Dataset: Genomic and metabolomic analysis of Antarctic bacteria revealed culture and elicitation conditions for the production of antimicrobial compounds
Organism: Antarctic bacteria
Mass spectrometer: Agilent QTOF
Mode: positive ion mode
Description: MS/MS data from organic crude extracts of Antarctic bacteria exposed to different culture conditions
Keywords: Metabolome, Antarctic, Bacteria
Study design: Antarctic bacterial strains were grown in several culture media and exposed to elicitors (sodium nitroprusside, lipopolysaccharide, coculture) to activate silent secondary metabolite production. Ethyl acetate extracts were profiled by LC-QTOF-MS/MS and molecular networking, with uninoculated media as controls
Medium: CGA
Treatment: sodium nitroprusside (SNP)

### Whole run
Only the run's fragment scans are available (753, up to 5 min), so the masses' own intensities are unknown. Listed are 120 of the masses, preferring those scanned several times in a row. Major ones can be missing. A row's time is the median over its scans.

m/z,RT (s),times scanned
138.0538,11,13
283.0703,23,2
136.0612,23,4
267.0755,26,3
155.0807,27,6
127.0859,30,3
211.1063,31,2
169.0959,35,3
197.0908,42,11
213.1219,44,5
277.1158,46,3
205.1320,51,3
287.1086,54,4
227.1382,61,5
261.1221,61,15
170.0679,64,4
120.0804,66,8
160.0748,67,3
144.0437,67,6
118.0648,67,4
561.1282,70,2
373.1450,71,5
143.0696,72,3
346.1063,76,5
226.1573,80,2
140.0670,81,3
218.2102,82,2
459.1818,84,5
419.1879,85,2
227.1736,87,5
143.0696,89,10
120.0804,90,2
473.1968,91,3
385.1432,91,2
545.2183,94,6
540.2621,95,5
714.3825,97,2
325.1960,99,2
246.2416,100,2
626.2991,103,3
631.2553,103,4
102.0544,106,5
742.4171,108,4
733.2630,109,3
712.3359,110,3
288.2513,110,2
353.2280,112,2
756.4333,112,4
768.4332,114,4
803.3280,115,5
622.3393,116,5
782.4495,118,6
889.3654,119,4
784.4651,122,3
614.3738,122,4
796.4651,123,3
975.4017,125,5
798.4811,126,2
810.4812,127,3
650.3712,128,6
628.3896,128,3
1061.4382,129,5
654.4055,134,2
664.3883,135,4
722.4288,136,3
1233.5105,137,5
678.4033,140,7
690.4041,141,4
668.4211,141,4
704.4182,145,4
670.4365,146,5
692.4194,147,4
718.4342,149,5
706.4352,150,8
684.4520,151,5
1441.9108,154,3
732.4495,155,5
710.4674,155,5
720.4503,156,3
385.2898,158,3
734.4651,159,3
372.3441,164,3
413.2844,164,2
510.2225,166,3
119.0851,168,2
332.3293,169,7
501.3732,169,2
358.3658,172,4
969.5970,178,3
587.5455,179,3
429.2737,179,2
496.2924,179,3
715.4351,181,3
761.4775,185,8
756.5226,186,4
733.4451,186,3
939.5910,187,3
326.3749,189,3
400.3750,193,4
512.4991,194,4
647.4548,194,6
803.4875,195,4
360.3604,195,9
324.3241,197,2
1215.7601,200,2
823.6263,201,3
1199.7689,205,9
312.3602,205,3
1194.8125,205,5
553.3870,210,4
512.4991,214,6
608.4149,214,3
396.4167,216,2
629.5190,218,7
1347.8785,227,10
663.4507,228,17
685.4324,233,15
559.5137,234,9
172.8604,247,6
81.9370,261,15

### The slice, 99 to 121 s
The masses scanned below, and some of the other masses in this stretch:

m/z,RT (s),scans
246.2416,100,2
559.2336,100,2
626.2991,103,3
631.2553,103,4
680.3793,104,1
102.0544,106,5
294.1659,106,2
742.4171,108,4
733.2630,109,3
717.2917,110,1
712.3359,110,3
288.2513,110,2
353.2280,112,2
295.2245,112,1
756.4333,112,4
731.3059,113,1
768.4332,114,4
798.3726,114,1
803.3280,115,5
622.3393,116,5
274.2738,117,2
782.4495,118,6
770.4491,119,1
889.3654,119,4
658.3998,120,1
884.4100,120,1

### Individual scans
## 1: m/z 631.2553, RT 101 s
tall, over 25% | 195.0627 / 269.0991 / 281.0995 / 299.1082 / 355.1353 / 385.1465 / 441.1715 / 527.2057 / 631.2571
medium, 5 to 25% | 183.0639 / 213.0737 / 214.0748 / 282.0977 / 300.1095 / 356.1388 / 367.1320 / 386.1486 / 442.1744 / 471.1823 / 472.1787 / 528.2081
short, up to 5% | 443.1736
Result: C27H44NaO15+; most likely C27H44O15 as [M+Na]+. No structure assigned. (p = 0.99). Likely class: Carboxylic acids and derivatives.
Fragment ions: 631.2571 C27H44NaO15+ (precursor); 367.1320 C16H24NaO8+
Possible structures for C27H44O15 [M+Na]+ (probability): CC(O)CC(=O)OC(C)CC(=O)OC(C)CC(=O)OC(C)CC(=O)OC(C)CC(=O)OC(C)CC(=O)OCC(O)CO (in silico) (0.16); CC(O)CC(=O)OC(C)CC(=O)OC(C)CC(=O)OCC(O)COC(=O)CC(C)OC(=O)CC(C)OC(=O)CC(C)O (0.04); not listed (0.80)

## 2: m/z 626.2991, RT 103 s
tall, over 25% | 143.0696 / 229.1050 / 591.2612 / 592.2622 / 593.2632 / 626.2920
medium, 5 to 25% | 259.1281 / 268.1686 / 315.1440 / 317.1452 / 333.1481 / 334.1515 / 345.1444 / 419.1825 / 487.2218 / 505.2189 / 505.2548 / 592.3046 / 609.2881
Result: Comes out with scan 1, and the two masses fit one molecule, C27H44O15, as [M+Na]+ there and [M+NH4]+ here. The ion is then C27H48NO15+.
Fragment ions: 592.2622 C26H42NO14+; 591.2612 C27H43O14+ loss of H2O + NH3; 334.1515 C14H24NO8+; 333.1481 C22H21O3+; 317.1452 C11H25O10+; 315.1440 C15H23O7+; 268.1686 C18H22NO+; 229.1050 C11H17O5+; 143.0696 C7H11O3+

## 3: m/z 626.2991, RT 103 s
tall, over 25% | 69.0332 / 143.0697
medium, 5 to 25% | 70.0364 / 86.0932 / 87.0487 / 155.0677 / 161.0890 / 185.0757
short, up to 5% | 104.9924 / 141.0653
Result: Elutes with scan 1, and together they fit one molecule, C27H44O15, as [M+Na]+ there and [M+NH4]+ here. So this ion is probably C27H48NO15+.
Fragment ions: 143.0697 C7H11O3+; 69.0332 C4H5O+

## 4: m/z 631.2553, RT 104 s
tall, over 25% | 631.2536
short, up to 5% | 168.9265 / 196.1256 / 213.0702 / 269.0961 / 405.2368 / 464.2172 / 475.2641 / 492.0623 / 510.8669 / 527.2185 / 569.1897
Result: C27H44NaO15+; most likely C27H44O15 as [M+Na]+. No structure assigned. A better scan would help confirm this. (p = 0.92).
Fragment ions: 631.2536 C27H44NaO15+ (precursor); 475.2641 C25H40NaO7+ loss of C2H4O8; 213.0702 C17H9+
Possible structures for C27H44O15 [M+Na]+ (probability): CC(O)CC(=O)OC(C)CC(=O)OC(C)CC(=O)OC(C)CC(=O)OC(C)CC(=O)OC(C)CC(=O)OCC(O)CO (in silico) (0.15); CC(O)CC(=O)OC(C)CC(=O)OC(C)CC(=O)OCC(O)COC(=O)CC(C)OC(=O)CC(C)OC(=O)CC(C)O (0.04); not listed (0.81)

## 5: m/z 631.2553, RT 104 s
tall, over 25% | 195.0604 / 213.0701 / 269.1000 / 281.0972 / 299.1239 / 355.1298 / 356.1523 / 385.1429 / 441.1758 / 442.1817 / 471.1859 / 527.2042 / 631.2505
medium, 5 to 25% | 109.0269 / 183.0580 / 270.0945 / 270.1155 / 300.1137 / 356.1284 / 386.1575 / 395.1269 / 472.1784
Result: C27H44NaO15+; most likely C27H44O15 as [M+Na]+. No structure assigned. (p = 0.93).
Fragment ions: 631.2505 C27H44NaO15+ (precursor); 527.2042 C23H36NaO12+ loss of C4H8O3; 395.1269 C17H24NaO9+; 385.1429 C16H26NaO9+; 213.0701 C17H9+; 195.0604 C8H12NaO4+
Possible structures for C27H44O15 [M+Na]+ (probability): CC(O)CC(=O)OC(C)CC(=O)OC(C)CC(=O)OC(C)CC(=O)OC(C)CC(=O)OC(C)CC(=O)OCC(O)CO (in silico) (0.16); CC(O)CC(=O)OC(C)CC(=O)OC(C)CC(=O)OCC(O)COC(=O)CC(C)OC(=O)CC(C)OC(=O)CC(C)O (0.04); not listed (0.80)

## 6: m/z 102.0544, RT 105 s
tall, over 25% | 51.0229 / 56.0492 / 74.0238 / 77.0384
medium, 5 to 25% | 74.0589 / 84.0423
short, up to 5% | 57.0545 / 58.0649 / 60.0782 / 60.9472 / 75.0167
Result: C4H8NO2+; most likely C4H7NO2 as [M+H]+. No structure assigned. (p = 0.98).
Fragment ions: 74.0589 C3H8NO+ loss of CO; 74.0238 C2H4NO2+ loss of C2H4; 58.0649 C3H8N+ loss of CO2; 56.0492 C3H6N+ loss of CH2O2
Possible structures for C4H7NO2 [M+H]+ (probability): Homoserine lactone, NC1CCOC1=O (0.15); not listed (0.85)

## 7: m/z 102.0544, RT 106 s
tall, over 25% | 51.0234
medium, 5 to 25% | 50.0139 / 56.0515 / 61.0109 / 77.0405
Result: The ion is C4H8NO2+. A better scan would help confirm this.

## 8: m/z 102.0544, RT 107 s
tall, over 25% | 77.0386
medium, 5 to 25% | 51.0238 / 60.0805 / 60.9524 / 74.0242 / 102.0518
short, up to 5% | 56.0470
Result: The ion is C4H8NO2+. A better scan would help confirm this. Some main peaks are unassigned, so the spectrum may be mixed.

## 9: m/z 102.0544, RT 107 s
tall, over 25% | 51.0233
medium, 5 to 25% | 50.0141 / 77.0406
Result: The ion is C4H8NO2+. A better scan would help confirm this.

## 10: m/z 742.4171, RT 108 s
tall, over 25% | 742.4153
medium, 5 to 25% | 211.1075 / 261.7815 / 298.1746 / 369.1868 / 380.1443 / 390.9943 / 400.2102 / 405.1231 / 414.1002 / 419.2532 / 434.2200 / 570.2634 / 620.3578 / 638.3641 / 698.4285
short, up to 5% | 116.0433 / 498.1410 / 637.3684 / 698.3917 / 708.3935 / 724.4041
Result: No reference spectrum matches. No formula scored well. Neutral losses: H2O to 724.4041, CO2 to 698.4285.

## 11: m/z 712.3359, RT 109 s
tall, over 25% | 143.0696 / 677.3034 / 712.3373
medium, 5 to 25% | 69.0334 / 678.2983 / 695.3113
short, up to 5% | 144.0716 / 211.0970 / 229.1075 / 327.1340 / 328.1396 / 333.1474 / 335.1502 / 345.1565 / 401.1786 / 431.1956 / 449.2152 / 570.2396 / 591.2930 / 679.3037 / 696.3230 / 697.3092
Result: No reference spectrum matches. Candidate ion formulas, none certain: C44H46N3O6+ 0.13. Neutral losses: NH3 to 695.3113, H2O + NH3 to 677.3034.

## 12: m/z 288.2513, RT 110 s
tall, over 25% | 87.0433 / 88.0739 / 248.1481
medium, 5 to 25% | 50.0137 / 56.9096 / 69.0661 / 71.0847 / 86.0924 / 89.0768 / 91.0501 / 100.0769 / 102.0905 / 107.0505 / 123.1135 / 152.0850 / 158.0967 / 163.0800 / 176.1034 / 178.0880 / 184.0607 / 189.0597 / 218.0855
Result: Ion formula probably C16H34NO3+. (p = 0.63).
Fragment ions: 102.0905 C5H12NO+ loss of C11H22O2; 100.0769 C5H10NO+ loss of C11H24O2; 88.0739 C4H10NO+; 87.0433 C4H7O2+; 71.0847 C5H11+

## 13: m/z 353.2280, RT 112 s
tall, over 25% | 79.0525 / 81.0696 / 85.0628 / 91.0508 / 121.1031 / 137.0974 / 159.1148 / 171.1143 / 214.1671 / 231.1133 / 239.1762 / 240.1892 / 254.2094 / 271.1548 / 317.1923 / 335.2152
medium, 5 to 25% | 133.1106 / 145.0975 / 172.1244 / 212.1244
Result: Ion formula probably C18H34NaO5+. A better scan would help confirm this. (p = 0.80).
Fragment ions: 335.2152 C18H32NaO4+ loss of H2O; 81.0696 C6H9+

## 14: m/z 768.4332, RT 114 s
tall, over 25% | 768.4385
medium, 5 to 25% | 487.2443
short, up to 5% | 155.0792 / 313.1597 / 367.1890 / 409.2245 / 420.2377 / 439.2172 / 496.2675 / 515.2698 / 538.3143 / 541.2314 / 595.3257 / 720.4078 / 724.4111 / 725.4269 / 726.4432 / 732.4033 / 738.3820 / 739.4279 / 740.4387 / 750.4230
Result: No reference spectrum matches. No formula scored well. Neutral losses: H2O to 750.4230, CO to 740.4387, HNCO to 725.4269.

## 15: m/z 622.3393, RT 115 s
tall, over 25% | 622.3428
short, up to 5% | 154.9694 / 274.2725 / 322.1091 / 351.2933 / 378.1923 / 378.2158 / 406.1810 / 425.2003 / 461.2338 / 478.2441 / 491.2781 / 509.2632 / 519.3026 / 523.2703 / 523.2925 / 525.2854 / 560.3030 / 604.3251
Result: Ion formula probably C28H49N5NaO9+. This ion alone may not settle the call. (p = 0.77).
Fragment ions: 622.3428 C28H49N5NaO9+ (precursor); 604.3251 C28H47N5NaO8+ loss of H2O; 461.2338 C21H34N4NaO6+ loss of C7H15NO3; 351.2933 C16H39N4O4+; 274.2725 C16H36NO2+; 154.9694 C2N2NaO5+

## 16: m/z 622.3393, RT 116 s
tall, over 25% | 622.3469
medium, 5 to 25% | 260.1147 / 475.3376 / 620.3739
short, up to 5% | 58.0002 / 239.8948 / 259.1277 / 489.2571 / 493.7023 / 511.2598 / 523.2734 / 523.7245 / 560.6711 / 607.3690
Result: Ion formula probably C28H49N5NaO9+. This ion alone may not settle the call. (p = 0.80)

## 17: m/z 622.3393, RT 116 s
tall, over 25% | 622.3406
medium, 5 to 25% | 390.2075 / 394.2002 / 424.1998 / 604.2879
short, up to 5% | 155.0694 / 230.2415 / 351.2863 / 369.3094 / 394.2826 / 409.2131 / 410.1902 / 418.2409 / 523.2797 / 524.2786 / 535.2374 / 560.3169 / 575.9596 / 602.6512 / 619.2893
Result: Ion formula probably C28H49N5NaO9+. This ion alone may not settle the call. (p = 0.76).
Fragment ions: 622.3406 C28H49N5NaO9+ (precursor); 535.2374 C23H36N4NaO9+ loss of C5H13N; 523.2797 C25H39N4O8+; 394.2002 C15H33NNaO9+; 155.0694 C8H11O3+

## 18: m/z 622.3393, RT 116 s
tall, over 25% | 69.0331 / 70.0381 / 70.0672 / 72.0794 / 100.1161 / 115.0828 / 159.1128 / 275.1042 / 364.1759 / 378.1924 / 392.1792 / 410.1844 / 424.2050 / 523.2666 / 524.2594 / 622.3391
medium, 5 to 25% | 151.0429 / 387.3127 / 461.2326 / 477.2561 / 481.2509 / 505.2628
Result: Ion formula probably C28H49N5NaO9+. This ion alone may not settle the call. (p = 0.68).
Fragment ions: 622.3391 C28H49N5NaO9+ (precursor); 523.2666 C26H39N2O9+; 72.0794 C4H10N+; 69.0331 C4H5O+

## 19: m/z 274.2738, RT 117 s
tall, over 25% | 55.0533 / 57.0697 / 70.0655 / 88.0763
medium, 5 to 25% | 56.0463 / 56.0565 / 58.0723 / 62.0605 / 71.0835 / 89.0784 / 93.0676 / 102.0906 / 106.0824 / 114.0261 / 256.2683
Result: The ion is C16H36NO2+. (p = 0.99).
Fragment ions: 102.0906 C5H12NO+ loss of C11H24O; 88.0763 C4H10NO+ loss of C12H26O; 70.0655 C4H8N+; 62.0605 C2H8NO+; 57.0697 C4H9+; 55.0533 C4H7+
Possible structures (probability): Lauryldiethanolamine, CCCCCCCCCCCCN(CCO)CCO as [M+H]+ (0.32); 2-[2-ethyldecyl(2-hydroxyethyl)amino]ethanol, CCCCCCCCC(CC)CN(CCO)CCO as [M+H]+ (0.05); Palmitic acid, CCCCCCCCCCCCCCCC(=O)O as [M+NH4]+ (0.04); not listed (0.59)

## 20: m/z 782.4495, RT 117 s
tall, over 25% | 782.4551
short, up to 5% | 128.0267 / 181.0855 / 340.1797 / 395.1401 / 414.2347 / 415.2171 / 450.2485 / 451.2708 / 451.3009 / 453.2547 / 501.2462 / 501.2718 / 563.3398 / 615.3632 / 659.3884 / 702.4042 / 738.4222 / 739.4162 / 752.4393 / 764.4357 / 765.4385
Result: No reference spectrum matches. No formula scored well. Neutral losses: H2O to 764.4357, CH2O to 752.4393.

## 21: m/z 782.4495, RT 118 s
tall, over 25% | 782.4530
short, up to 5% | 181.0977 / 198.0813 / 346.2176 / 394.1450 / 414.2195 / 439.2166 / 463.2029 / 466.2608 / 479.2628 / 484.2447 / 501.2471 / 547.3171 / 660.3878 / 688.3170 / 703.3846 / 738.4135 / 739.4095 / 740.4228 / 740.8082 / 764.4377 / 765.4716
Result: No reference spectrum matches. No formula scored well. Neutral losses: H2O to 764.4377.

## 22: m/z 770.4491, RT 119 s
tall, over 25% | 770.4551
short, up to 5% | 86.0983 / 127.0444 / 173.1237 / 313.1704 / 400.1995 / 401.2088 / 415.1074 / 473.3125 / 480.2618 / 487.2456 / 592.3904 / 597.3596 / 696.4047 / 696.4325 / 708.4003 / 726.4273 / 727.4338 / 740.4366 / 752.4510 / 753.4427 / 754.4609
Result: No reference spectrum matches. No formula scored well. Neutral losses: CH2O to 740.4366.

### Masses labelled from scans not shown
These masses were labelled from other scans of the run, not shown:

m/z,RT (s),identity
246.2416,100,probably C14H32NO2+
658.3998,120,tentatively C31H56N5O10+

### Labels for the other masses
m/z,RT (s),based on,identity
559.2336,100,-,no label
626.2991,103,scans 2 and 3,probably C27H44O15 [M+NH4]+
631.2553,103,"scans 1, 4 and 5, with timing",probably [M+Na]+ of the molecule that gives 626.2991 (C27H44O15)
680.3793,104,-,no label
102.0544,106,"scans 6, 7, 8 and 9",probably C4H7NO2 [M+H]+
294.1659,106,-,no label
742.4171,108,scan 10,no label
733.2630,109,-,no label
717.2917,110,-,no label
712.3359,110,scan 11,no label
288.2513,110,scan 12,tentatively C16H34NO3+
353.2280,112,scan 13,tentatively C18H34NaO5+
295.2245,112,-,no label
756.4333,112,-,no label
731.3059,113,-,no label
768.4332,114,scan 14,no label
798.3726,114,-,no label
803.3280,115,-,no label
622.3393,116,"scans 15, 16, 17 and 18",tentatively C28H49N5NaO9+
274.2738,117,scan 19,C16H36NO2+
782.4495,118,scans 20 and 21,no label
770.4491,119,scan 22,no label
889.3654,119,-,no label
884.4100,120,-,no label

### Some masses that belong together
- At 103 s, 2 masses probably come from one molecule, C27H44O15: 626.2991 [M+NH4]+ and 631.2553 [M+Na]+.